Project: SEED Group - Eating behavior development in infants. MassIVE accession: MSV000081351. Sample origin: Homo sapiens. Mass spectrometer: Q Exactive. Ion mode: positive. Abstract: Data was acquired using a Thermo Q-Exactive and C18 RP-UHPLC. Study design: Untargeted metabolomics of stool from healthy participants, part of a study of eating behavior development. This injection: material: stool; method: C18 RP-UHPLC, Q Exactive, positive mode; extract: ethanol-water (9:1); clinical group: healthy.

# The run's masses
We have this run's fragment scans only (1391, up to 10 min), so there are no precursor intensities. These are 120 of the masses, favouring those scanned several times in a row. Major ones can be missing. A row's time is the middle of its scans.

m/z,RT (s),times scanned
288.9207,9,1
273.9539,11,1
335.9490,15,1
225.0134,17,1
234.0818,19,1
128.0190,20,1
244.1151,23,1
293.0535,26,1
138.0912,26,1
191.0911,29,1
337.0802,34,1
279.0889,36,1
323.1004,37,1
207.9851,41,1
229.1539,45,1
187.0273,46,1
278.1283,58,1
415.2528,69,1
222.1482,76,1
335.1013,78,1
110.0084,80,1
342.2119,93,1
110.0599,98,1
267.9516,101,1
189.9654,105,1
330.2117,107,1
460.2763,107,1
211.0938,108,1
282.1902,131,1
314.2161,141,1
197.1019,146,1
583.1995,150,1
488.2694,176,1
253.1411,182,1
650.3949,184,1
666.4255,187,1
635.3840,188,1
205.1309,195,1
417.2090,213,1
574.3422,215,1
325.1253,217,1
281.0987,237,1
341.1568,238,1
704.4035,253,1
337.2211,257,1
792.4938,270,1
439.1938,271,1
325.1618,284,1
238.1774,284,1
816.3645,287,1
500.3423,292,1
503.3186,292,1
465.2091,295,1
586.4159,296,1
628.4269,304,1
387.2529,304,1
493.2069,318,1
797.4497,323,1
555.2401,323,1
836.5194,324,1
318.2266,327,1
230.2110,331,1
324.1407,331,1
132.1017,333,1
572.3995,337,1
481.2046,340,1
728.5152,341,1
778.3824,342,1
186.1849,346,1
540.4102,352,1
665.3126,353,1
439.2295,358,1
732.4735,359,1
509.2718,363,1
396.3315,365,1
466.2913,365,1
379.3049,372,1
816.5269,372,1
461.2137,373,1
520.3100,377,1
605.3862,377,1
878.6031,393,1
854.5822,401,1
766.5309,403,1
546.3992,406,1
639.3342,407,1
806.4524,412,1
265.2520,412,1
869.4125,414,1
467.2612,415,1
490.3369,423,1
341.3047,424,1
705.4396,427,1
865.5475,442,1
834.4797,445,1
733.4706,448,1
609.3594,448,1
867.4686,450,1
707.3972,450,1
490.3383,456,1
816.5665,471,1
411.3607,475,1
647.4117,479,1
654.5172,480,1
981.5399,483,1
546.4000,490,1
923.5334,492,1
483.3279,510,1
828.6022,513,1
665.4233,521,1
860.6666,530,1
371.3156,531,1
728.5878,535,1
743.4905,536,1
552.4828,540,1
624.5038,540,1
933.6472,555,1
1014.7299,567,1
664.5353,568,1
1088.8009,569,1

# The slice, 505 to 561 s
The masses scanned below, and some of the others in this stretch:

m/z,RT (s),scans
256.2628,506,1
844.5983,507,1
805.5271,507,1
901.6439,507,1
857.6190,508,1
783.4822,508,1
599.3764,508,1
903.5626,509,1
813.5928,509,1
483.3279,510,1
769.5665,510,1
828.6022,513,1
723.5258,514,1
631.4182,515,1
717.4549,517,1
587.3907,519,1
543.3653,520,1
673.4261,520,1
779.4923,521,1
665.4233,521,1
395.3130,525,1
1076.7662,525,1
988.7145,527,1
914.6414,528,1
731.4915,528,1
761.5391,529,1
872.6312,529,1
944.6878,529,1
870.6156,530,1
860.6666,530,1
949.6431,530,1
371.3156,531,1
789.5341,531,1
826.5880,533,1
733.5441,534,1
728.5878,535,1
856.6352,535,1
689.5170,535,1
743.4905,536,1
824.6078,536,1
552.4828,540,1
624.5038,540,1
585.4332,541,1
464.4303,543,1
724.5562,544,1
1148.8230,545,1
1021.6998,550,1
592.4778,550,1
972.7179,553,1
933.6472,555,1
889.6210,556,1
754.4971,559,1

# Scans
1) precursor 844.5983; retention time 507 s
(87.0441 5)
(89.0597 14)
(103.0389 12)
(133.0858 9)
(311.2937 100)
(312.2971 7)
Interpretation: Tentatively CCCCCCCCCCCCCCCCCC(=O)OCCOCCOCCOCCOCCOCCOCCOCCOCCOCCOCCOCC(=O)O or a related isomer (C42H82O15, [M+NH4]+). Class: Carboxylic acids and derivatives.

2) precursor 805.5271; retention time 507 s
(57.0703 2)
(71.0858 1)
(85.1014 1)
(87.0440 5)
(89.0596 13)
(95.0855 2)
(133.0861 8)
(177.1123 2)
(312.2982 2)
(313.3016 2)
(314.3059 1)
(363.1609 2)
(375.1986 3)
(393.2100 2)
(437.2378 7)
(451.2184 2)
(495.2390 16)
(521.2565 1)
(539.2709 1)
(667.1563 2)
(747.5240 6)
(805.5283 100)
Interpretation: Tentatively CCCCCCCCCCCCCCCCCC(=O)OCCOCCOCCOCCOCCOCCOCCOCCOCCOCCOCC(=O)O or a related isomer (C40H78O14, [M+Na]+).

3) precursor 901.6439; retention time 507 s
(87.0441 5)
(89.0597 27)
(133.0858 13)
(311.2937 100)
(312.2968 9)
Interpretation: Tentative composition C46H93O16+.
Candidates for C46H92O16 [M+H]+, with the chance of each:
CCCCCCCCCCCCCCCCCC(=O)OCCOCCOCCOCCOCCOCCOCCOCCOCCOCCOCCOCCOCCOCCO 49%
other 51%

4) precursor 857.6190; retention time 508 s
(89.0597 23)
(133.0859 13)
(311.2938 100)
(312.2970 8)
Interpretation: Tentative composition C44H89O15+.

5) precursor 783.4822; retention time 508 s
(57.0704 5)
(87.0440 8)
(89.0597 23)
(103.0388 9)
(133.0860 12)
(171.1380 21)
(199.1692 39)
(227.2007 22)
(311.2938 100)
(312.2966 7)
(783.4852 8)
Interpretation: Low-mass fragments fit 103.0388 C4H7O3+, 89.0597 C4H9O2+, 87.0440 C4H7O2+, 57.0704 C4H9+. Commonly read as 89.0597 (polyethylene glycol unit), though other structures fit.

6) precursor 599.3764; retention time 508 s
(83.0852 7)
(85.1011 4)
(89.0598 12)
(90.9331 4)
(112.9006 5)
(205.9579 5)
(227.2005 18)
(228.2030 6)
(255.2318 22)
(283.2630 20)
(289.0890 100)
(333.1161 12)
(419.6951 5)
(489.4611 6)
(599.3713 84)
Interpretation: Ranked ion formulas (unconfirmed): C30H56NaO10+, score 0.34; C36H55O5S+, score 0.12. Low-mass fragments fit 89.0598 C4H9O2+, 83.0852 C6H11+.

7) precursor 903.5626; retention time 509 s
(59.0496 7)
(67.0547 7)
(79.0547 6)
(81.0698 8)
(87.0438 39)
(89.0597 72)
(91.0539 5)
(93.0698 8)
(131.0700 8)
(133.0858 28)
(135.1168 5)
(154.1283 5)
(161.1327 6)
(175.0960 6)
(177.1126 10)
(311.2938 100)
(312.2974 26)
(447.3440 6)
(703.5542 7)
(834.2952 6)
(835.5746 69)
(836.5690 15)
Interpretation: Low-mass fragments fit 93.0698 C7H9+, 89.0597 C4H9O2+, 87.0438 C4H7O2+, 81.0698 C6H9+, 67.0547 C5H7+. Commonly read as 89.0597 (polyethylene glycol unit), though other structures fit.

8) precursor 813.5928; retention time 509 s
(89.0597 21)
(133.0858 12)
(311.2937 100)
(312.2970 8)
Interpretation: Tentatively CCCCCCCCCCCCCCCCCC(=O)OCCOCCOCCOCCOCCOCCOCCOCCOCCOCCOCCOCCO or a related isomer (C42H84O14, [M+H]+).

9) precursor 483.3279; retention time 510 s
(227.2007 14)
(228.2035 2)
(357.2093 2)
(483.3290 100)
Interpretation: Tentative composition C25H48NaO7+.

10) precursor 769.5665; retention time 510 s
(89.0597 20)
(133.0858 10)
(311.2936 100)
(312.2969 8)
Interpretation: Tentatively CCCCCCCCCCCCCCCCCC(=O)OCCOCCOCCOCCOCCOCCOCCOCCOCCOCCOCCO or a related isomer (C40H80O13, [M+H]+).

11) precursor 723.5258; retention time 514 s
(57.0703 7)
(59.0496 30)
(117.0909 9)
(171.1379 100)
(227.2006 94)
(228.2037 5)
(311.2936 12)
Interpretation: Ranked ion formulas (unconfirmed): C38H75O12+, score 0.23. Low-mass fragments fit 59.0496 C3H7O+, 57.0703 C4H9+.

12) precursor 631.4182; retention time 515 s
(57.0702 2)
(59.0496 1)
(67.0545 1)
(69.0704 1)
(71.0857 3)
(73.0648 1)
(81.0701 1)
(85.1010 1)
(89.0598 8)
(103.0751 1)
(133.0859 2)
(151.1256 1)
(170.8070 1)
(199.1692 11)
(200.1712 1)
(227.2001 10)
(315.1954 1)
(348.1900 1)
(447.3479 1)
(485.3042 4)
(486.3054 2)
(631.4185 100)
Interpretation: Low-mass fragments fit 89.0598 C4H9O2+, 81.0701 C6H9+, 71.0857 C5H11+, 59.0496 C3H7O+, 57.0702 C4H9+. Commonly read as 89.0598 (polyethylene glycol unit), though other structures fit.

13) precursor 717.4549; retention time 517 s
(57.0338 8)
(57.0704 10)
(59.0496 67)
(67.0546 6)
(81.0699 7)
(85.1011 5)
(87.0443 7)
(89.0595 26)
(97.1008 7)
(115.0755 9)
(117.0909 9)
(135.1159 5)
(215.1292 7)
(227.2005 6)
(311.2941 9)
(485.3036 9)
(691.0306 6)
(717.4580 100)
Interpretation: Low-mass fragments fit 97.1008 C7H13+, 89.0595 C4H9O2+, 59.0496 C3H7O+, 57.0704 C4H9+, 57.0338 C3H5O+. Commonly read as 89.0595 (polyethylene glycol unit), though other structures fit.

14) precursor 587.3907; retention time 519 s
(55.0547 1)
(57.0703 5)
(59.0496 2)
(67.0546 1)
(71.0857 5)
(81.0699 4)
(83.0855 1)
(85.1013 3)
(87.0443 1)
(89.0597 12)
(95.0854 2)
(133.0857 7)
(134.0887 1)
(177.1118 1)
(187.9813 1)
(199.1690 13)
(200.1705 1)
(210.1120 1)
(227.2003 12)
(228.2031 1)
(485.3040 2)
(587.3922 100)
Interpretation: Ranked ion formulas (unconfirmed): C35H55O7+, score 0.21. Low-mass fragments fit 89.0597 C4H9O2+, 85.1013 C6H13+, 81.0699 C6H9+, 71.0857 C5H11+, 57.0703 C4H9+. Commonly read as 89.0597 (polyethylene glycol unit), though other structures fit.

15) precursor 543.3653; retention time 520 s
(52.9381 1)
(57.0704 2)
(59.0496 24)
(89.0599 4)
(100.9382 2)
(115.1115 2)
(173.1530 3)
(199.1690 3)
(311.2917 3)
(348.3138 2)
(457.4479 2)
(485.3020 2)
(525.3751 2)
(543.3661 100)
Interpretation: Low-mass fragments fit 89.0599 C4H9O2+, 59.0496 C3H7O+, 57.0704 C4H9+. Commonly read as 89.0599 (polyethylene glycol unit), though other structures fit.

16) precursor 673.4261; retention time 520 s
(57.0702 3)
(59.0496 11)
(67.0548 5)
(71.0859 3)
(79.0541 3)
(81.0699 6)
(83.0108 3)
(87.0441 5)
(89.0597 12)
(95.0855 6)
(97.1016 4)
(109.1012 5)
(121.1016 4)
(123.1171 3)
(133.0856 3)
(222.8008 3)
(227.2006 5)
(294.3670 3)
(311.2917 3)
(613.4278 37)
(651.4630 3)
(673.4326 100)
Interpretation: Tentative composition C34H66KO10+. This ion alone may not settle the call.

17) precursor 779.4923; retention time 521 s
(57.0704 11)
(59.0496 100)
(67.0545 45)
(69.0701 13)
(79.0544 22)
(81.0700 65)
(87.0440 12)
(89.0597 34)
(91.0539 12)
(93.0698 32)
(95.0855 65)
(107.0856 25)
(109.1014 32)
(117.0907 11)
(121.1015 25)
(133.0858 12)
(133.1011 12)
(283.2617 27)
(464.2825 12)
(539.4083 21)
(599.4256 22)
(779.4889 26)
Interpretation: Mass differences fit C6H12O6 to 599.4256. Low-mass fragments fit 95.0855 C7H11+, 89.0597 C4H9O2+, 81.0700 C6H9+, 67.0545 C5H7+, 59.0496 C3H7O+. Commonly read as 89.0597 (polyethylene glycol unit), though other structures fit.

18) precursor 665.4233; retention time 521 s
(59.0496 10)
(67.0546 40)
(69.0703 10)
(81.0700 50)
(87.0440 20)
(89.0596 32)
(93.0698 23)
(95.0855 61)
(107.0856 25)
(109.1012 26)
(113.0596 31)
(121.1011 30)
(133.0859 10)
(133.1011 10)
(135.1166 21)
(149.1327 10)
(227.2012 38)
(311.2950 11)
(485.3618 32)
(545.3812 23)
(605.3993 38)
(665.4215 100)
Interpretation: Tentative composition C35H62NaO10+.

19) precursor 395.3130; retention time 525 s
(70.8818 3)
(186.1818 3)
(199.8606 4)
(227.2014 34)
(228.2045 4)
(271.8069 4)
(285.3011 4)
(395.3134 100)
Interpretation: [M+Na]+ of C22H44O4; probably 2-(2-hydroxyethoxy)ethyl octadecanoate, CCCCCCCCCCCCCCCCCC(=O)OCCOCCO or a near isomer. Class: Fatty Acyls. This ion alone may not settle the call.

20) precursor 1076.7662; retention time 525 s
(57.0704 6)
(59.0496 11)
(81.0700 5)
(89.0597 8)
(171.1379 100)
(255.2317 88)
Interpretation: Low-mass fragments fit 89.0597 C4H9O2+, 59.0496 C3H7O+, 57.0704 C4H9+.

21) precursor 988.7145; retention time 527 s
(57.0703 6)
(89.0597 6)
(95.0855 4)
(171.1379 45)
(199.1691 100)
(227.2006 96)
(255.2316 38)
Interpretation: Likely formula C50H98O17 ([M+NH4]+, ion C50H102NO17+).
Candidates for C50H98O17 [M+NH4]+, with the chance of each:
CCCCCCCCCCCC(=O)OCCOCCOCCOCCOCCOCCOCCOCCOCCOCCOCCOCCOCCOCCOC(=O)CCCCCCCCC (in silico) 16%
other 84%

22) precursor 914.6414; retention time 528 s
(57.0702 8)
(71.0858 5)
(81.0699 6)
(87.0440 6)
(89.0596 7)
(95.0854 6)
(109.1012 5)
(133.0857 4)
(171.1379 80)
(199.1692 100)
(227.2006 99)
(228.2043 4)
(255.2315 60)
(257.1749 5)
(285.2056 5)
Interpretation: Low-mass fragments fit 95.0854 C7H11+, 89.0596 C4H9O2+, 87.0440 C4H7O2+, 81.0699 C6H9+, 57.0702 C4H9+.

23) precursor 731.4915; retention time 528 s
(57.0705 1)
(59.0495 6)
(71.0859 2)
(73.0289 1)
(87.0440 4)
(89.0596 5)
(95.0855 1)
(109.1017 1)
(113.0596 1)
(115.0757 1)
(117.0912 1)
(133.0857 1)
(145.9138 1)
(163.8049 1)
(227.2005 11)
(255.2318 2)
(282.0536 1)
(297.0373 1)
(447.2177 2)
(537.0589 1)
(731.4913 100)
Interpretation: Likely formula C37H72O12 ([M+Na]+, ion C37H72NaO12+). This ion alone may not settle the call.

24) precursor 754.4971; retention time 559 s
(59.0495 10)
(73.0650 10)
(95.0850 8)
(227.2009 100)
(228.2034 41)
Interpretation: Low-mass fragments fit 95.0850 C7H11+, 59.0495 C3H7O+.

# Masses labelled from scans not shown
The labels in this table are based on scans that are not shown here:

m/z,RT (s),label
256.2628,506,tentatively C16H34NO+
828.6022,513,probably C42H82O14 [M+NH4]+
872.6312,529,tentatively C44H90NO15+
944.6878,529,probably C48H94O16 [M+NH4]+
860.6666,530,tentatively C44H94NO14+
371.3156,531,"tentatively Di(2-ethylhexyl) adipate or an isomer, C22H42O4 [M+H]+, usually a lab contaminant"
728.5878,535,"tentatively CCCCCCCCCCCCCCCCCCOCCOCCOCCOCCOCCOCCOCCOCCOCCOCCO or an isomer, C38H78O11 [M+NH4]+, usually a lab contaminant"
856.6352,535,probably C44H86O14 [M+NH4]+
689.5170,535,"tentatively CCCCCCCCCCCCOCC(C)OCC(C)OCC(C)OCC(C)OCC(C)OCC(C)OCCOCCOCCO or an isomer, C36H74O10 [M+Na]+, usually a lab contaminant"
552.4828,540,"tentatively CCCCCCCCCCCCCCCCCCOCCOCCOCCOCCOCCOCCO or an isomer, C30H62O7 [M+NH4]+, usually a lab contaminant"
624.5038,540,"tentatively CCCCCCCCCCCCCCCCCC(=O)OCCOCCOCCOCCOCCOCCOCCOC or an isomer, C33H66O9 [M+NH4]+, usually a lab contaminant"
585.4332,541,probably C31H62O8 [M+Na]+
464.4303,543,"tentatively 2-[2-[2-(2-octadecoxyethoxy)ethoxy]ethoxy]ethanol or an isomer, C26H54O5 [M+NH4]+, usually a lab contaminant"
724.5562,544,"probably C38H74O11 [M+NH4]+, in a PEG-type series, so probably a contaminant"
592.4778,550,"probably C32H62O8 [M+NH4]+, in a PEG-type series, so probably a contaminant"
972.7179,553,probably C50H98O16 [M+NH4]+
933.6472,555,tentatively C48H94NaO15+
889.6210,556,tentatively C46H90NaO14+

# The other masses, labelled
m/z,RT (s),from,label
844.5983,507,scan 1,"tentatively CCCCCCCCCCCCCCCCCC(=O)OCCOCCOCCOCCOCCOCCOCCOCCOCCOCCOCCOCC(=O)O or an isomer, C42H82O15 [M+NH4]+, usually a lab contaminant"
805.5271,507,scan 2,"tentatively CCCCCCCCCCCCCCCCCC(=O)OCCOCCOCCOCCOCCOCCOCCOCCOCCOCCOCC(=O)O or an isomer, C40H78O14 [M+Na]+, usually a lab contaminant"
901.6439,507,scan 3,tentatively C46H93O16+
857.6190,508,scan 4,tentatively C44H89O15+
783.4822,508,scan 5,unknown
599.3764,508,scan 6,unknown
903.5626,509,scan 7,unknown
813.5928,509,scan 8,"tentatively CCCCCCCCCCCCCCCCCC(=O)OCCOCCOCCOCCOCCOCCOCCOCCOCCOCCOCCOCCO or an isomer, C42H84O14 [M+H]+, usually a lab contaminant"
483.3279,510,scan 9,tentatively C25H48NaO7+
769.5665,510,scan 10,"tentatively CCCCCCCCCCCCCCCCCC(=O)OCCOCCOCCOCCOCCOCCOCCOCCOCCOCCOCCO or an isomer, C40H80O13 [M+H]+, usually a lab contaminant"
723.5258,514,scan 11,unknown
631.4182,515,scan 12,unknown
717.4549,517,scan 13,unknown
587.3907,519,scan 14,unknown
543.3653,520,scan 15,unknown
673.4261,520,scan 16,tentatively C34H66KO10+
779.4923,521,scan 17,unknown
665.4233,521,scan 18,tentatively C35H62NaO10+
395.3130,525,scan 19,"likely 2-(2-hydroxyethoxy)ethyl octadecanoate or an isomer, C22H44O4 [M+Na]+, usually a lab contaminant"
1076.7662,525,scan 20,unknown
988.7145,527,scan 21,probably C50H98O17 [M+NH4]+
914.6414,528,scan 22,unknown
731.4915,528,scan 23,probably C37H72O12 [M+Na]+
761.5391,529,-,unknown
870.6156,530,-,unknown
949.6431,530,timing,probably [M+Na]+ of the molecule that gives 944.6878 (C48H94O16)
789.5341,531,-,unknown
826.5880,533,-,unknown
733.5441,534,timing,"probably [M+Na]+ of the molecule that gives 728.5878 (C38H78O11), usually a lab contaminant"
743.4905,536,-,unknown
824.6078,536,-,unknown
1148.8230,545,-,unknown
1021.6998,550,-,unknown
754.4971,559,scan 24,unknown

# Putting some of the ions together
- At 529 s, 2 masses probably come from one molecule, C48H94O16: 944.6878 [M+NH4]+ and 949.6431 [M+Na]+.
- At 535 s, 2 masses probably come from one molecule, tentatively CCCCCCCCCCCCCCCCCCOCCOCCOCCOCCOCCOCCOCCOCCOCCOCCO or an isomer (C38H78O11), usually a lab contaminant: 728.5878 [M+NH4]+ and 733.5441 [M+Na]+.